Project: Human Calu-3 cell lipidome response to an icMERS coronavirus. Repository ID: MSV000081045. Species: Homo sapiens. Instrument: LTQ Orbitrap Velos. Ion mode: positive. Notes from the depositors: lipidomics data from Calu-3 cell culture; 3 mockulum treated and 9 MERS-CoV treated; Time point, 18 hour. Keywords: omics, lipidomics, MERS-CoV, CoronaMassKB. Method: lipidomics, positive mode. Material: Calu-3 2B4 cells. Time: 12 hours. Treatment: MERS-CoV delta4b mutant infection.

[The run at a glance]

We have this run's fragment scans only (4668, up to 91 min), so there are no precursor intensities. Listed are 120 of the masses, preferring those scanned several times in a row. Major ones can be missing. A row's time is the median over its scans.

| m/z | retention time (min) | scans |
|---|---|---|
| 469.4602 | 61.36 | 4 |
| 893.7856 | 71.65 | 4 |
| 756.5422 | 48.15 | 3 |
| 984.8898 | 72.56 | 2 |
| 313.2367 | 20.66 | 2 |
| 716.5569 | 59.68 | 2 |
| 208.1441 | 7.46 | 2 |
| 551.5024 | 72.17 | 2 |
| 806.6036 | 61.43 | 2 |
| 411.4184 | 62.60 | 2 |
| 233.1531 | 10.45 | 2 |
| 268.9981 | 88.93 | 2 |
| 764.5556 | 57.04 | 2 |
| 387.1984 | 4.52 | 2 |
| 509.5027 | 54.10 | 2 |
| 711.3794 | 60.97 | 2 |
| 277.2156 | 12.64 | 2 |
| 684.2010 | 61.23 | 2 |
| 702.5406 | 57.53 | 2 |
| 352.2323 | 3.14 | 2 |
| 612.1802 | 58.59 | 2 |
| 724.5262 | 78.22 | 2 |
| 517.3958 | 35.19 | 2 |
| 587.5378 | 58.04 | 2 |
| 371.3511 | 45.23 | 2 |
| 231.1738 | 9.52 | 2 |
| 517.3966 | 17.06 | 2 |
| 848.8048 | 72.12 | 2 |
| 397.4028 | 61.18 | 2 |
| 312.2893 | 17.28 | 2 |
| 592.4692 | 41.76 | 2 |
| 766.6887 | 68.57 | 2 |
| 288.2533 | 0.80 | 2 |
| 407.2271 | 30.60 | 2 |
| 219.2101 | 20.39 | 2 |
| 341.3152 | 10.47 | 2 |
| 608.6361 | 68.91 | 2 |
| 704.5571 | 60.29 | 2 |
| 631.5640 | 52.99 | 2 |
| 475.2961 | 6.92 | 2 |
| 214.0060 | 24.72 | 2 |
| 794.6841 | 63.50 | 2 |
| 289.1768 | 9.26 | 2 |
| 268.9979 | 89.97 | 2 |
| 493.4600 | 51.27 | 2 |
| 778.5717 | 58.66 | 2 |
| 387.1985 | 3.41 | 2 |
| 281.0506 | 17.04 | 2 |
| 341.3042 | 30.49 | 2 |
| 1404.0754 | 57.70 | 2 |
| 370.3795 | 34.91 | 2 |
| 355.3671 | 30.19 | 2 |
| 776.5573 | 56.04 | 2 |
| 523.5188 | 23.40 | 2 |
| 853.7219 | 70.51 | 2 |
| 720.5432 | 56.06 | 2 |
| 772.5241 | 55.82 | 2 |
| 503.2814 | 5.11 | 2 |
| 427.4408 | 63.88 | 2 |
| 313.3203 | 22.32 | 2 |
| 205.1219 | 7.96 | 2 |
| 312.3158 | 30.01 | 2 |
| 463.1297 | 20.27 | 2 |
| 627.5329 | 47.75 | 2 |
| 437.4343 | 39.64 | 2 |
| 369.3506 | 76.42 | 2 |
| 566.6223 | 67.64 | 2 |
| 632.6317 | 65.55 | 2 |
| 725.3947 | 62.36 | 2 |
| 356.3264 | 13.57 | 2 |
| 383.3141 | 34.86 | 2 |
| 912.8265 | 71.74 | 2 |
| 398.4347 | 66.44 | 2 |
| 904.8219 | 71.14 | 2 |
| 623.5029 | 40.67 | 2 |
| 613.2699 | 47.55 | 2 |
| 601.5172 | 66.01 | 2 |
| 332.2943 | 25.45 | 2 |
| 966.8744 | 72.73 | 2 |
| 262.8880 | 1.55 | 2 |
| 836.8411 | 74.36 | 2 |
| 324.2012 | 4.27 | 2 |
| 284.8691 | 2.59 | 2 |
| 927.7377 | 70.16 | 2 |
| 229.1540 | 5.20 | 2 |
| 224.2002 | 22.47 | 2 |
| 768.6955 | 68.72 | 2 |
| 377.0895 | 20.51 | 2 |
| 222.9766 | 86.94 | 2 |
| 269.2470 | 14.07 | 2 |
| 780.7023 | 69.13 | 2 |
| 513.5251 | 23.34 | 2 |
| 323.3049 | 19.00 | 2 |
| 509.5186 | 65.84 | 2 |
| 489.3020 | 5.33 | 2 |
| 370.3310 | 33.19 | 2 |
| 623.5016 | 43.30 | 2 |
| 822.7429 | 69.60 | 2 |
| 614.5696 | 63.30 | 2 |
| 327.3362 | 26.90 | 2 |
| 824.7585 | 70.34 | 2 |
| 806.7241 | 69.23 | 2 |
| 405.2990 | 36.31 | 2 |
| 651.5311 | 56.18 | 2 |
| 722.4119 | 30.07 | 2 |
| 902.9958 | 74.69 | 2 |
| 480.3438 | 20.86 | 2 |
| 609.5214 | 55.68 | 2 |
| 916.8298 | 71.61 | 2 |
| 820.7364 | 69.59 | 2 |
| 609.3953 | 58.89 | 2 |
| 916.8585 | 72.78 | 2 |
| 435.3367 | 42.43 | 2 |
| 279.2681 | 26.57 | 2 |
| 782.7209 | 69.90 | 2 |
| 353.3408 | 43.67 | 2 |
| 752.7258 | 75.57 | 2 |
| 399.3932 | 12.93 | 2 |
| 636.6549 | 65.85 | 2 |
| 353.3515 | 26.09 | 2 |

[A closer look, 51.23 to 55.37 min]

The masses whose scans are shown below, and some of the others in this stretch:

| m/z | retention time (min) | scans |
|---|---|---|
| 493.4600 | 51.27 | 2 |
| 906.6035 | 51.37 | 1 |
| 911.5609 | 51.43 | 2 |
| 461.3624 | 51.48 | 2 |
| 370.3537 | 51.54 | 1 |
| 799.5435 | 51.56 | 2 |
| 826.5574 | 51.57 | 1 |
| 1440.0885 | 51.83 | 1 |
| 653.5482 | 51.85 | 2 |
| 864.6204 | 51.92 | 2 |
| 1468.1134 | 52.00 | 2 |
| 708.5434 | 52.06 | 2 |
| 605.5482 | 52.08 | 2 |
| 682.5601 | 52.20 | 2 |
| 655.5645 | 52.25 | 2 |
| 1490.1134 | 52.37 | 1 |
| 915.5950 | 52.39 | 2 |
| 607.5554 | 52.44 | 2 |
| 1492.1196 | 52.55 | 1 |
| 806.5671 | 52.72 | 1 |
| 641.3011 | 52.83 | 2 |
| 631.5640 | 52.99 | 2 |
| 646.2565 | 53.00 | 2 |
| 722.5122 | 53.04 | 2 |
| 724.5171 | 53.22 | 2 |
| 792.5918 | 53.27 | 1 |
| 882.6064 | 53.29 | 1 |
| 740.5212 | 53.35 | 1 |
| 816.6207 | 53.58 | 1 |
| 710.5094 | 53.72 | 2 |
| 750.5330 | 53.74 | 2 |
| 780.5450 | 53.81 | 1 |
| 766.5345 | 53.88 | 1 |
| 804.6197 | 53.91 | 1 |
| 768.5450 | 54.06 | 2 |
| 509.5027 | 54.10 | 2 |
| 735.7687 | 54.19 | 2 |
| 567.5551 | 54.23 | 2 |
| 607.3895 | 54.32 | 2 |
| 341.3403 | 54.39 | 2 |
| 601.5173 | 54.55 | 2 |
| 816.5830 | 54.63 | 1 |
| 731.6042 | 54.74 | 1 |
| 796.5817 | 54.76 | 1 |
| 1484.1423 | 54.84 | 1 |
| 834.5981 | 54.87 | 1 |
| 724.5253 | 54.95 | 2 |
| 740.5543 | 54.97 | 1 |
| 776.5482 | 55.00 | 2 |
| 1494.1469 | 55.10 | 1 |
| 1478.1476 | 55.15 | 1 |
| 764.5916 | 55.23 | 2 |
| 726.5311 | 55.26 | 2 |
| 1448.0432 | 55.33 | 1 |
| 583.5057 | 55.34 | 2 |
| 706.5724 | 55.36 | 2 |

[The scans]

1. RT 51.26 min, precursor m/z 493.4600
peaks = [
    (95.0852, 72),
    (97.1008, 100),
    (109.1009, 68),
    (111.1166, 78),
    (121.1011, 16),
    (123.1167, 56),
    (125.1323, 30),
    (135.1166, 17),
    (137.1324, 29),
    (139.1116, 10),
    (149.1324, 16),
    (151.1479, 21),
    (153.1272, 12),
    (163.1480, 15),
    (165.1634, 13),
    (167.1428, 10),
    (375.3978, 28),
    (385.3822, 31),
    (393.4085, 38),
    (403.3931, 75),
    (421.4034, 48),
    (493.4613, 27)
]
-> Tentative composition C32H61O3+. Another ion of the same compound would help confirm this. Confidence 0.65.
Peak assignments: 493.4613 C32H61O3+ (precursor) | 421.4034 C28H53O2+ | 403.3931 C28H51O+ | 393.4085 C27H53O+ | 375.3978 C27H51+ | 167.1428 C11H19O+ | 165.1634 C12H21+ | 163.1480 C12H19+ | 153.1272 C10H17O+ | 151.1479 C11H19+ | 149.1324 C11H17+ | 139.1116 C9H15O+ | 137.1324 C10H17+ | 135.1166 C10H15+ | 125.1323 C9H17+ | 123.1167 C9H15+ | 121.1011 C9H13+ | 111.1166 C8H15+ | 109.1009 C8H13+ | 97.1008 C7H13+ | 95.0852 C7H11+

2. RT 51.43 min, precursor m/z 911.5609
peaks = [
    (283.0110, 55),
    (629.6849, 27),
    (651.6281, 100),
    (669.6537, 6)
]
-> Probably PI 38:3, C47H85O13P, as [M+Na]+. This scan alone may not settle the call. Confidence 0.90.
Peak assignments: 651.6281 C42H83O4+

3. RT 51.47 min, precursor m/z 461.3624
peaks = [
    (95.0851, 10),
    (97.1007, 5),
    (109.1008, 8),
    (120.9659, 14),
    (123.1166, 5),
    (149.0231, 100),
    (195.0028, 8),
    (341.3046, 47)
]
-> Ion C29H49O4+, likely [M+H]+ of C29H48O4; structure open. Confidence 0.85. Likely class: Benzene and substituted derivatives.
Peak assignments: 341.3046 C21H41O3+ | 149.0231 C8H5O3+ | 123.1166 C9H15+ | 109.1008 C8H13+ | 97.1007 C7H13+ | 95.0851 C7H11+
Ranked candidates for C29H48O4 [M+H]+: 1-O-decyl 2-O-undecyl benzene-1,2-dicarboxylate, CCCCCCCCCCCOC(=O)c1ccccc1C(=O)OCCCCCCCCCC (0.19) | 2-henicosoxycarbonylbenzoic acid, CCCCCCCCCCCCCCCCCCCCCOC(=O)c1ccccc1C(=O)O (0.07) | 1-O-decyl 2-O-(9-methyldecyl) benzene-1,2-dicarboxylate, CCCCCCCCCCOC(=O)c1ccccc1C(=O)OCCCCCCCCC(C)C (0.03) | none of these (0.71)

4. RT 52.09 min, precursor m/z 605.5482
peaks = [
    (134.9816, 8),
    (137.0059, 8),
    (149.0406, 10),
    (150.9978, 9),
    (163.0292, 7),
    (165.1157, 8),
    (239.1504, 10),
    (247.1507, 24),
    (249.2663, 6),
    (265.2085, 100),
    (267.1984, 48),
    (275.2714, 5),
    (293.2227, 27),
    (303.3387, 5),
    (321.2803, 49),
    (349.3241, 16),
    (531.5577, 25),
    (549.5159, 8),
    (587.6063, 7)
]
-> The ion is C39H73O4+. This scan alone may not settle the call. Some main peaks are unassigned, so the spectrum may be mixed.

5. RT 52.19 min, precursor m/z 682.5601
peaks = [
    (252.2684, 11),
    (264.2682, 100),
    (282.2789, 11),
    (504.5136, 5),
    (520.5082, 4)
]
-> Probably HexCer 34:1;O2, C40H77NO8, as [M+H-H2O]+. Confidence 0.81.
Peak assignments: 520.5082 C34H66NO2+ | 504.5136 C34H66NO+ | 282.2789 C18H36NO+ | 264.2682 C18H34N+ | 252.2684 C17H34N+

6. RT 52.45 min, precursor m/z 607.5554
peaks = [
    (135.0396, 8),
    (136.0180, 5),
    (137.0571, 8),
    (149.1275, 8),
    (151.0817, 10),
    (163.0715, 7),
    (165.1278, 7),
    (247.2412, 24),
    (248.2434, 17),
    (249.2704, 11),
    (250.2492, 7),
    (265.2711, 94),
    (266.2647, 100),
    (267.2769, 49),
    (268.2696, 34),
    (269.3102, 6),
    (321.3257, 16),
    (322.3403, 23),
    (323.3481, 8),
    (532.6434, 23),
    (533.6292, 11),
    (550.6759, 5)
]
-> Tentative composition C39H73O4+. The selected precursor is its M+2 isotope peak.

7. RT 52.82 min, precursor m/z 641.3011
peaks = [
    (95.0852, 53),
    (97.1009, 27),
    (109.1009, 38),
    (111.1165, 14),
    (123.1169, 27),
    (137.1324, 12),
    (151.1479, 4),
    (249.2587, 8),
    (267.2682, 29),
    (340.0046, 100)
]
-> Fragments with one fitting formula: 137.1324 C10H17+, 123.1169 C9H15+, 111.1165 C8H15+, 109.1009 C8H13+, 97.1009 C7H13+, 95.0852 C7H11+. Formula: undetermined. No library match.

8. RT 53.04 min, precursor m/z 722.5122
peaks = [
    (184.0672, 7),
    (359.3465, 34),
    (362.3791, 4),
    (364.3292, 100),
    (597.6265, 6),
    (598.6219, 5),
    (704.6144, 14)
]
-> The ion is C41H73NO7P+. This scan alone may not settle the call. Some main peaks are unassigned, so the spectrum may be mixed.

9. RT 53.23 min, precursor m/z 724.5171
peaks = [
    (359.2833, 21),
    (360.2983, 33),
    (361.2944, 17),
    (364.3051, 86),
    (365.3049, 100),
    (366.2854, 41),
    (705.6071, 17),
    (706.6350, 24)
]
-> Tentative composition C41H73NO7P+. The selected precursor is its M+2 isotope peak.

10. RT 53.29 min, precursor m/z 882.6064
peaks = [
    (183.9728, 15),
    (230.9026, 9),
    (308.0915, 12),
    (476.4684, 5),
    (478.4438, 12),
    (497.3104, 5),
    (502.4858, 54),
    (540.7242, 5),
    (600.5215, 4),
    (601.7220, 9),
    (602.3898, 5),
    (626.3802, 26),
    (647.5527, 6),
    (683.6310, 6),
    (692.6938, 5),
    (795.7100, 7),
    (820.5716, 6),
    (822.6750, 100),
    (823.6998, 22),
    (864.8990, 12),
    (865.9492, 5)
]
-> Tentative composition C45H89NO13P+. Another ion of the same compound would help confirm this.

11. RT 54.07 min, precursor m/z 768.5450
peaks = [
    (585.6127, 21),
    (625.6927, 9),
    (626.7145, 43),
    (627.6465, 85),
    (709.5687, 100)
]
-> Tentative composition C43H77NO8P+. The selected precursor is its M+2 isotope peak.

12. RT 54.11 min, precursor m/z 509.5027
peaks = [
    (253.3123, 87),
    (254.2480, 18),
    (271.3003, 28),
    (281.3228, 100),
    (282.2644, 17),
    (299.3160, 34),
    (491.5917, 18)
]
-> The ion is C32H65N2O2+. This scan alone may not settle the call.

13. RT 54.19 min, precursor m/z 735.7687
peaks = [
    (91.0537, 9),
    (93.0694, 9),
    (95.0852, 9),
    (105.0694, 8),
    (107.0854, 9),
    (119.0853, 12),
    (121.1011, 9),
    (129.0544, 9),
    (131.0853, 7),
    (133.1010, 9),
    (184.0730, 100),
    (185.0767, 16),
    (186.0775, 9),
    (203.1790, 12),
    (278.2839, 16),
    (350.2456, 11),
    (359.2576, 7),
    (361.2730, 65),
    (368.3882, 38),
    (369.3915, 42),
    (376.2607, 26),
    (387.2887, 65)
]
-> Fragments with one fitting formula: 133.1010 C10H13+, 131.0853 C10H11+, 129.0544 C6H9O3+, 121.1011 C9H13+, 119.0853 C9H11+, 107.0854 C8H11+, 105.0694 C8H9+, 95.0852 C7H11+, 93.0694 C7H9+, 91.0537 C7H7+. Formula: undetermined. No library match.

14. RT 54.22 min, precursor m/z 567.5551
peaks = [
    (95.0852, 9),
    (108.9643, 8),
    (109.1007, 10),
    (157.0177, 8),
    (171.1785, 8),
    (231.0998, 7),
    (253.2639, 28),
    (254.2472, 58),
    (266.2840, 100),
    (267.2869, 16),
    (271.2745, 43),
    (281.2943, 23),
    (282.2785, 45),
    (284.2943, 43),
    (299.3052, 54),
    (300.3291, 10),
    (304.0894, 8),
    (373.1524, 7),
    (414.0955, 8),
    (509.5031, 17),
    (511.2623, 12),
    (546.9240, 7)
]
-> Reads as inorganic or metal-containing ion. This scan alone may not settle the call. Confidence 0.78.

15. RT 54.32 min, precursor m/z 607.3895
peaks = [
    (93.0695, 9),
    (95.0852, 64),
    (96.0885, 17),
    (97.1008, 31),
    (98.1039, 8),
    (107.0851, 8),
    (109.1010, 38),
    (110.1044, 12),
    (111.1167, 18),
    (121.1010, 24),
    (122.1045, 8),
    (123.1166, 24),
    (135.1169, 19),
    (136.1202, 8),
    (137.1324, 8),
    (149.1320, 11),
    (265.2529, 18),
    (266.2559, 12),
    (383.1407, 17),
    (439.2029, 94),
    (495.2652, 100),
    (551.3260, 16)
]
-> Ion C38H56O4P+, likely [M+H]+ of C38H55O4P; structure open. Confidence 0.79.
Peak assignments: 551.3260 C34H48O4P+ | 495.2652 C30H40O4P+ | 439.2029 C26H32O4P+ | 383.1407 C22H24O4P+ | 265.2529 C18H33O+ | 149.1320 C11H17+ | 137.1324 C10H17+ | 135.1169 C10H15+ | 123.1166 C9H15+ | 121.1010 C9H13+ | 111.1167 C8H15+ | 109.1010 C8H13+ | 107.0851 C8H11+ | 97.1008 C7H13+ | 95.0852 C7H11+ | 93.0695 C7H9+
Ranked candidates for C38H55O4P [M+H]+: CC(C)(C)c1ccc(OP(=O)(Oc2ccc(C(C)(C)C)cc2C(C)(C)C)Oc2ccc(C(C)(C)C)cc2C(C)(C)C)cc1 (in silico) (0.15) | (2-tert-butylphenyl) bis(2,4-ditert-butylphenyl) phosphate, CC(C)(C)c1ccc(OP(=O)(Oc2ccccc2C(C)(C)C)Oc2ccc(C(C)(C)C)cc2C(C)(C)C)c(C(C)(C)C)c1 (0.06) | none of these (0.79)

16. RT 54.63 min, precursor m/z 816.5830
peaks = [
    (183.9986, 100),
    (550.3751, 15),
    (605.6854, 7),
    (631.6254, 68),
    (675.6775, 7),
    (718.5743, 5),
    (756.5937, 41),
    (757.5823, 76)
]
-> Tentatively the lipid PC O-38:5 (C46H84NO7P, [M+Na]+). Another ion of the same compound would help confirm this. Confidence 0.61.
Peak assignments: 183.9986 CH8NNaO6P+

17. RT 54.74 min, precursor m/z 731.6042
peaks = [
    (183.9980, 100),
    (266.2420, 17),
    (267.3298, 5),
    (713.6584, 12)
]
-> The ion is C41H84N2O6P+. This scan alone may not settle the call. Some main peaks are unassigned, so the spectrum may be mixed.

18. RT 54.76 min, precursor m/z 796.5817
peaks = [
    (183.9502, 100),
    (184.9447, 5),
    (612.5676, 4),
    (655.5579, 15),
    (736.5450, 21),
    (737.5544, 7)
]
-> Tentative composition C45H83NO8P+. Some main peaks are unassigned, so the spectrum may be mixed.

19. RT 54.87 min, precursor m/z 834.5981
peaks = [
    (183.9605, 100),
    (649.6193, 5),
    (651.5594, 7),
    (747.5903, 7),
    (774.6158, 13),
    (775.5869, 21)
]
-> Tentative composition C48H85NO8P+. Some main peaks are unassigned, so the spectrum may be mixed.

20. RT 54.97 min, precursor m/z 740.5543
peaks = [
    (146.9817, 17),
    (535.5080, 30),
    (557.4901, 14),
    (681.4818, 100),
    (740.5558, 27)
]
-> Tentatively the lipid PC O-32:1 (C40H80NO7P, [M+Na]+). Confidence 0.55.
Peak assignments: 740.5558 C40H80NNaO7P+ (precursor) | 681.4818 C37H71NaO7P+ | 535.5080 C35H67O3+ | 146.9817 C2H5NaO4P+

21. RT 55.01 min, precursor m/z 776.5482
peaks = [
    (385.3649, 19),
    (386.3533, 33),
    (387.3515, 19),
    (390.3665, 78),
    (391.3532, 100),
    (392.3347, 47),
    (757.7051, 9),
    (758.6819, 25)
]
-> Tentative composition C45H77NO7P+. The selected precursor is its M+2 isotope peak.

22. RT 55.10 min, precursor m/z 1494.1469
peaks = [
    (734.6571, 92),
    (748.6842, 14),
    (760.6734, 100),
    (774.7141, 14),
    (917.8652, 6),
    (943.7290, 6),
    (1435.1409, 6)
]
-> Tentative composition C80H164N2NaO16P2+. Another ion of the same compound would help confirm this. Some main peaks are unassigned, so the spectrum may be mixed.

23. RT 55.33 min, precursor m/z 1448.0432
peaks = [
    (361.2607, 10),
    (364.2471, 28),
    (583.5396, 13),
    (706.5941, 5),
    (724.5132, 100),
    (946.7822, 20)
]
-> Tentative composition C82H149N2O14P2+. Another ion of the same compound would help confirm this. Some main peaks are unassigned, so the spectrum may be mixed.

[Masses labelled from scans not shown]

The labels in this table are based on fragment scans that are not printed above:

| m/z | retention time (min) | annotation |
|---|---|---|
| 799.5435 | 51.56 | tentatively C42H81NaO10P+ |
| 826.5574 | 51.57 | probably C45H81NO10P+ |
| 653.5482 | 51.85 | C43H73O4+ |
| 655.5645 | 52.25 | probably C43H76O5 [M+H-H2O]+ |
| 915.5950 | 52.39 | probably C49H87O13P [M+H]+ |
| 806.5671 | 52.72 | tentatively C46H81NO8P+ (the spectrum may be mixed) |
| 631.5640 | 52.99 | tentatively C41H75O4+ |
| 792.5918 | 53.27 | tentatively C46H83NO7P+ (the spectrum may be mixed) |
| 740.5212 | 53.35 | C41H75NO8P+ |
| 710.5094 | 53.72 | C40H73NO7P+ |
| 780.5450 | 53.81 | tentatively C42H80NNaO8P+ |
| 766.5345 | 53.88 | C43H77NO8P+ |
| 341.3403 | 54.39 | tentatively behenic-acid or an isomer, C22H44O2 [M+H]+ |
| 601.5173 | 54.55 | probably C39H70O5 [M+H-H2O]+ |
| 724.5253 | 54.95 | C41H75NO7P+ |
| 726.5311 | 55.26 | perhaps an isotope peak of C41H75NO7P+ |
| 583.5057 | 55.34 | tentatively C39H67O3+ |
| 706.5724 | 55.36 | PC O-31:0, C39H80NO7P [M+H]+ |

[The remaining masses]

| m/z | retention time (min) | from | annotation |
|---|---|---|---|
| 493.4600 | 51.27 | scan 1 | tentatively C32H61O3+ |
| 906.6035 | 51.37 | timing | probably [M+NH4]+ of the molecule that gives 911.5609 (likely PI 38:3) |
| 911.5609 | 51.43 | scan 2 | likely PI 38:3, C47H85O13P [M+Na]+ |
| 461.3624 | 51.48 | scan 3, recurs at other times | probably C29H48O4 [M+H]+ (perhaps background, or a peak's tail) |
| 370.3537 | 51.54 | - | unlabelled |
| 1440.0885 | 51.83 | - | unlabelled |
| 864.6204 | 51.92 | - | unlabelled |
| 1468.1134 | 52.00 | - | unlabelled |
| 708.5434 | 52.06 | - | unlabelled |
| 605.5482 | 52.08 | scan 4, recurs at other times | probably C39H73O4+ (the spectrum may be mixed) (perhaps background, or a peak's tail) |
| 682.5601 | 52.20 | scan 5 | likely HexCer 34:1;O2, C40H77NO8 [M+H-H2O]+ |
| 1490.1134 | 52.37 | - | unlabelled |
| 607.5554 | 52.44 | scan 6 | perhaps an isotope peak of C39H73O4+ |
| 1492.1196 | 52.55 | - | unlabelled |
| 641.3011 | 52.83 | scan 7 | unlabelled |
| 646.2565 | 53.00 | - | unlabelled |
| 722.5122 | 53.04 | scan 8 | probably C41H73NO7P+ (the spectrum may be mixed) |
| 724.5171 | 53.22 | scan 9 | perhaps an isotope peak of C41H73NO7P+ |
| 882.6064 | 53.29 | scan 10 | tentatively C45H89NO13P+ |
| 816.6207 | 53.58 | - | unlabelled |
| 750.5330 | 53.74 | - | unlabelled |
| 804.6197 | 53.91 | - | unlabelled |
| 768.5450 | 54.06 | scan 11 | perhaps an isotope peak of C43H77NO8P+ |
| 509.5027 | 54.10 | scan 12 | probably C32H65N2O2+ |
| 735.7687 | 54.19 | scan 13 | unlabelled |
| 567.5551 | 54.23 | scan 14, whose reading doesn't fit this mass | unlabelled |
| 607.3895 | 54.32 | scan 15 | probably C38H55O4P [M+H]+ |
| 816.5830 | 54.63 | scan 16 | tentatively PC O-38:5, C46H84NO7P [M+Na]+ |
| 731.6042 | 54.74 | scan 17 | probably C41H84N2O6P+ (the spectrum may be mixed) |
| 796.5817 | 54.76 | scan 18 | tentatively C45H83NO8P+ (the spectrum may be mixed) |
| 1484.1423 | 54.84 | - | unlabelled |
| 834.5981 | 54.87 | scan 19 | tentatively C48H85NO8P+ (the spectrum may be mixed) |
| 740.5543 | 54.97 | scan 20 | tentatively PC O-32:1, C40H80NO7P [M+Na]+ |
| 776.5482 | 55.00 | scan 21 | perhaps an isotope peak of C45H77NO7P+ |
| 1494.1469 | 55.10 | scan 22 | tentatively C80H164N2NaO16P2+ (the spectrum may be mixed) |
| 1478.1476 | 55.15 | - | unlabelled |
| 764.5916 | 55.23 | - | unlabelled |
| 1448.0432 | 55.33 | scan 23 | tentatively C82H149N2O14P2+ (the spectrum may be mixed) |

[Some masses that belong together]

- At 51.43 min, 2 masses probably come from one molecule, likely PI 38:3 (C47H85O13P): 911.5609 [M+Na]+ and 906.6035 [M+NH4]+.